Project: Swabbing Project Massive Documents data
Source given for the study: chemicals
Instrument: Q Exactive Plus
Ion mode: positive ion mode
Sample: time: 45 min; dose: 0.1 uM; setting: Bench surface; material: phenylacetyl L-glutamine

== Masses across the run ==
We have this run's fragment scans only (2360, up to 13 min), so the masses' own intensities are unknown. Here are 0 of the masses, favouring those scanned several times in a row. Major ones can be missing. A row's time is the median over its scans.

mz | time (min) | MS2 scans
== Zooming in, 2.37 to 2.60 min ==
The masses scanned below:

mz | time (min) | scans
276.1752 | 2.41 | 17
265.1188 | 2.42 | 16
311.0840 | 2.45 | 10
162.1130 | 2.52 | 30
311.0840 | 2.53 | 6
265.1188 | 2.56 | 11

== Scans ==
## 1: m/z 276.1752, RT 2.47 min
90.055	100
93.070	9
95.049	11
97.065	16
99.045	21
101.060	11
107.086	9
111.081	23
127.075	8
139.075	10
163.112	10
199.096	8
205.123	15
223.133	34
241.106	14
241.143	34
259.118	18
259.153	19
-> By mass alone: 93.070 C7H9+, 90.055 C3H8NO2+. Formula: undetermined. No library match.

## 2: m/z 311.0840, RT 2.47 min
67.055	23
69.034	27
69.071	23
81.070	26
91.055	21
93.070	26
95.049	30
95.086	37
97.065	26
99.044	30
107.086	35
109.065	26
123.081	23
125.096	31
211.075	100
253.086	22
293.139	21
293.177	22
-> Tentative composition C12H15N4O4S+. This scan alone may not settle the call. Confidence 0.60.
Assigned peaks: 125.096 C8H13O+ | 123.081 C8H11O+ | 109.065 C7H9O+ | 107.086 C8H11+ | 99.044 C5H7O2+ | 97.065 C6H9O+ | 95.086 C7H11+ | 95.049 C6H7O+ | 93.070 C7H9+ | 91.055 C7H7+ | 81.070 C6H9+ | 69.071 C5H9+ | 69.034 C4H5O+ | 67.055 C5H7+

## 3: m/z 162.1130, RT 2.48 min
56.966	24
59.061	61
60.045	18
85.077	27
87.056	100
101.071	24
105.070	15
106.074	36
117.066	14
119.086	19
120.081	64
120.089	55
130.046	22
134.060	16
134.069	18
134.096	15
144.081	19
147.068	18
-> Tentative composition C7H16NO3+. Much of the strong signal is not assigned to this ion.

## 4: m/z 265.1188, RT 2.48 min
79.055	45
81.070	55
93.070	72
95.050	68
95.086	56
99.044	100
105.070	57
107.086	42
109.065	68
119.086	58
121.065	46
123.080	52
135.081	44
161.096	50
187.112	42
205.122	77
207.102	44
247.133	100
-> Composition C13H17N2O4+; not identified further. Confidence 0.98. Likely class: Carboxylic acids and derivatives. This scan alone may not settle the call.
Assigned peaks: 207.102 C12H15O3+ loss of CH2N2O | 161.096 C11H13O+ | 135.081 C9H11O+ | 123.080 C8H11O+ | 121.065 C8H9O+ | 119.086 C9H11+ | 109.065 C7H9O+ | 107.086 C8H11+ | 105.070 C8H9+ | 99.044 C5H7O2+ | 95.086 C7H11+ | 95.050 C6H7O+ | 93.070 C7H9+ | 81.070 C6H9+ | 79.055 C6H7+

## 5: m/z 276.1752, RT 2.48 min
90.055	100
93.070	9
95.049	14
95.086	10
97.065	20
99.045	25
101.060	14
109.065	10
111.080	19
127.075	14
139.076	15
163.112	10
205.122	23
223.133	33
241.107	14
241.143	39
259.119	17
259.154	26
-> By mass alone: 95.086 C7H11+, 93.070 C7H9+, 90.055 C3H8NO2+. Formula: undetermined. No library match.

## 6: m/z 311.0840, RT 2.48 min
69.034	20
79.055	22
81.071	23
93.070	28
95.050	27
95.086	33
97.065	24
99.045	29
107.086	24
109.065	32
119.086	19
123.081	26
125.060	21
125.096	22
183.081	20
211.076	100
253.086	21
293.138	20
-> Tentative composition C12H15N4O4S+. This scan alone may not settle the call. Confidence 0.66.
Assigned peaks: 253.086 C11H15N3O2S+• | 125.096 C8H13O+ | 125.060 C7H9O2+ | 123.081 C8H11O+ | 119.086 C9H11+ | 109.065 C7H9O+ | 107.086 C8H11+ | 99.045 C5H7O2+ | 97.065 C6H9O+ | 95.086 C7H11+ | 95.050 C6H7O+ | 93.070 C7H9+ | 81.071 C6H9+ | 79.055 C6H7+ | 69.034 C4H5O+

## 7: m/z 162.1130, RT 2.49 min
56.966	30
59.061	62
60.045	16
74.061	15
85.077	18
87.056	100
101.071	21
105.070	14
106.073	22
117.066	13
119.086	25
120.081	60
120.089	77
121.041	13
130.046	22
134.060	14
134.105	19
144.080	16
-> Tentative composition C7H16NO3+. Much of the strong signal is not assigned to this ion.

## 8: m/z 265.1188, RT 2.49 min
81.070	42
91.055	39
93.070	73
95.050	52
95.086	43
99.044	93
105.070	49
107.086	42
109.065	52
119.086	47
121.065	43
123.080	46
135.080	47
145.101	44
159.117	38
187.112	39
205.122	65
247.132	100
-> Composition C13H17N2O4+; not identified further. Confidence 0.98. Likely class: Carboxylic acids and derivatives. This scan alone may not settle the call.
Assigned peaks: 159.117 C12H15+ | 145.101 C11H13+ | 135.080 C9H11O+ | 123.080 C8H11O+ | 121.065 C8H9O+ | 119.086 C9H11+ | 109.065 C7H9O+ | 107.086 C8H11+ | 105.070 C8H9+ | 99.044 C5H7O2+ | 95.086 C7H11+ | 95.050 C6H7O+ | 93.070 C7H9+ | 91.055 C7H7+ | 81.070 C6H9+

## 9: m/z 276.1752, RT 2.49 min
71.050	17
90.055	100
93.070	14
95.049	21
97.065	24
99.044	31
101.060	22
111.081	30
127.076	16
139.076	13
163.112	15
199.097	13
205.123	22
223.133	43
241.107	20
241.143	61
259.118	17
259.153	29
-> By mass alone: 93.070 C7H9+, 90.055 C3H8NO2+, 71.050 C4H7O+. Formula: undetermined. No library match.

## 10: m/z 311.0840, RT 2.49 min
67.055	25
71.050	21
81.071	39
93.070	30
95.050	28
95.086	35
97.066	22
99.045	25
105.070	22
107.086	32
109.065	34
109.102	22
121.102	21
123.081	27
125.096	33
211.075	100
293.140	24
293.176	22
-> Tentative composition C12H15N4O4S+. This scan alone may not settle the call. Confidence 0.57.
Assigned peaks: 125.096 C8H13O+ | 123.081 C8H11O+ | 121.102 C9H13+ | 109.102 C8H13+ | 109.065 C7H9O+ | 107.086 C8H11+ | 105.070 C8H9+ | 99.045 C5H7O2+ | 97.066 C6H9O+ | 95.086 C7H11+ | 95.050 C6H7O+ | 93.070 C7H9+ | 81.071 C6H9+ | 71.050 C4H7O+ | 67.055 C5H7+

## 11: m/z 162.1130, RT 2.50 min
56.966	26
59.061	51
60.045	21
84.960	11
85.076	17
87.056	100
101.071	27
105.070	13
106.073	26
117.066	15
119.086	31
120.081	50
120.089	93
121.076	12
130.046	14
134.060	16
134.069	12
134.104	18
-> Tentative composition C7H16NO3+. Much of the strong signal is not assigned to this ion.

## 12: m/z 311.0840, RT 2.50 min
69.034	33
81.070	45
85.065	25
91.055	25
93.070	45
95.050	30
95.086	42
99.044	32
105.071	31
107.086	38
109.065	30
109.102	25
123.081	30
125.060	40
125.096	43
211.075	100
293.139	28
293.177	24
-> Tentative composition C12H15N4O4S+. This scan alone may not settle the call. Confidence 0.61.
Assigned peaks: 125.096 C8H13O+ | 125.060 C7H9O2+ | 123.081 C8H11O+ | 109.102 C8H13+ | 109.065 C7H9O+ | 107.086 C8H11+ | 105.071 C8H9+ | 99.044 C5H7O2+ | 95.086 C7H11+ | 95.050 C6H7O+ | 93.070 C7H9+ | 91.055 C7H7+ | 85.065 C5H9O+ | 81.070 C6H9+ | 69.034 C4H5O+

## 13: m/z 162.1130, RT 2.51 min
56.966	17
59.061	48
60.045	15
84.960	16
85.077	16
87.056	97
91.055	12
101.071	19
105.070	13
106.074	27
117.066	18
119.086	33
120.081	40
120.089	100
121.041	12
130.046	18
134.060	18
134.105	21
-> Tentative composition C7H16NO3+. Much of the strong signal is not assigned to this ion.

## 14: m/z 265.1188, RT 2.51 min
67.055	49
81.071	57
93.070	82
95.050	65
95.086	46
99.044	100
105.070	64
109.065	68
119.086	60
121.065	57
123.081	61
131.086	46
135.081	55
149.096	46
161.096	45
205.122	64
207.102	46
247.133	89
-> [M+H]+ of C13H16N2O4, probably Phenylacetylglutamine, NC(=O)CCC(NC(=O)Cc1ccccc1)C(=O)O. Confidence 0.74. Likely class: Carboxylic acids and derivatives. This scan alone may not settle the call.
Possible structures for C13H16N2O4 [M+H]+ (probability): 0.74 Phenylacetylglutamine, NC(=O)CCC(NC(=O)Cc1ccccc1)C(=O)O | 0.26 not listed
Assigned peaks: 207.102 C12H15O3+ loss of CH2N2O | 161.096 C11H13O+ | 149.096 C10H13O+ | 135.081 C9H11O+ | 131.086 C10H11+ | 123.081 C8H11O+ | 121.065 C8H9O+ | 119.086 C9H11+ | 109.065 C7H9O+ | 105.070 C8H9+ | 99.044 C5H7O2+ | 95.086 C7H11+ | 95.050 C6H7O+ | 93.070 C7H9+ | 81.071 C6H9+ | 67.055 C5H7+

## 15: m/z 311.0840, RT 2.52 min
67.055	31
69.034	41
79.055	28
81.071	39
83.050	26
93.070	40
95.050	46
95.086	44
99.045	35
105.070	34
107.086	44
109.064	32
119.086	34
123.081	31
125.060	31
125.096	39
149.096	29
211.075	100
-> Tentative composition C12H15N4O4S+. This scan alone may not settle the call. Confidence 0.55.
Assigned peaks: 149.096 C10H13O+ | 125.096 C8H13O+ | 125.060 C7H9O2+ | 123.081 C8H11O+ | 119.086 C9H11+ | 109.064 C7H9O+ | 107.086 C8H11+ | 105.070 C8H9+ | 99.045 C5H7O2+ | 95.086 C7H11+ | 95.050 C6H7O+ | 93.070 C7H9+ | 83.050 C5H7O+ | 81.071 C6H9+ | 79.055 C6H7+ | 69.034 C4H5O+ | 67.055 C5H7+

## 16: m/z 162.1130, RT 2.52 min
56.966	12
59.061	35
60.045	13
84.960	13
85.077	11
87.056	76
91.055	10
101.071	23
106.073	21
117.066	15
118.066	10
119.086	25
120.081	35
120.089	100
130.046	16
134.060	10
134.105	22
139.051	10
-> Tentative composition C7H16NO3+. Much of the strong signal is not assigned to this ion.

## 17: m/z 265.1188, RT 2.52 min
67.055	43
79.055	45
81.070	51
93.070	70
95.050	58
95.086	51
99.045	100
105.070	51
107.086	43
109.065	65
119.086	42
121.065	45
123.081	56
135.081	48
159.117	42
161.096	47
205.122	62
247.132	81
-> [M+H]+ of C13H16N2O4, probably Phenylacetylglutamine, NC(=O)CCC(NC(=O)Cc1ccccc1)C(=O)O. Confidence 0.74. Likely class: Carboxylic acids and derivatives. This scan alone may not settle the call.
Possible structures for C13H16N2O4 [M+H]+ (probability): 0.74 Phenylacetylglutamine, NC(=O)CCC(NC(=O)Cc1ccccc1)C(=O)O | 0.03 NC(=O)CCC(NC(=O)C=CC1C=CC=C1)C(=O)O (in silico) | 0.23 not listed
Assigned peaks: 161.096 C11H13O+ | 159.117 C12H15+ | 135.081 C9H11O+ | 123.081 C8H11O+ | 121.065 C8H9O+ | 119.086 C9H11+ | 109.065 C7H9O+ | 107.086 C8H11+ | 105.070 C8H9+ | 99.045 C5H7O2+ | 95.086 C7H11+ | 95.050 C6H7O+ | 93.070 C7H9+ | 81.070 C6H9+ | 79.055 C6H7+ | 67.055 C5H7+

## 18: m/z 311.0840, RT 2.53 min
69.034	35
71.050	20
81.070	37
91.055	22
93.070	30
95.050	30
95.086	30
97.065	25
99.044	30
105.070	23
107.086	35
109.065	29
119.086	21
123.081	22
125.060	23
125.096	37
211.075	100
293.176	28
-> By mass alone: 119.086 C9H11+, 107.086 C8H11+, 105.070 C8H9+, 95.086 C7H11+, 93.070 C7H9+, 91.055 C7H7+, 81.070 C6H9+, 71.050 C4H7O+, 69.034 C4H5O+. Candidate ion formulas, none certain: C18H16O3P+ 0.48; C19H16ClO2+ 0.41. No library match.

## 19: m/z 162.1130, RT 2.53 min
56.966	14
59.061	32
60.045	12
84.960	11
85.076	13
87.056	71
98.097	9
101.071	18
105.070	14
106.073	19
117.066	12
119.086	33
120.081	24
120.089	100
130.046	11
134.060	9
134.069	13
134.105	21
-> Tentative composition C7H16NO3+. Much of the strong signal is not assigned to this ion.

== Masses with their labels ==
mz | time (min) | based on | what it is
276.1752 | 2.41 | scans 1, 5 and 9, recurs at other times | not assigned (perhaps background, or a peak's tail)
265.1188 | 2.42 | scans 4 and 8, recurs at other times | probably C13H17N2O4+ (perhaps background, or a peak's tail)
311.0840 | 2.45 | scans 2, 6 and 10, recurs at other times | tentatively C12H15N4O4S+ (perhaps background, or a peak's tail)
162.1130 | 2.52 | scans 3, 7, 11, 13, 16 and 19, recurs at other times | tentatively C7H16NO3+ (the spectrum may be mixed) (perhaps background, or a peak's tail)
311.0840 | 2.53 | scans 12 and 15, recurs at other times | tentatively C12H15N4O4S+ (perhaps background, or a peak's tail)
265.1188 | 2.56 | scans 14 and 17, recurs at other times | likely Phenylacetylglutamine, C13H16N2O4 [M+H]+ (perhaps background, or a peak's tail)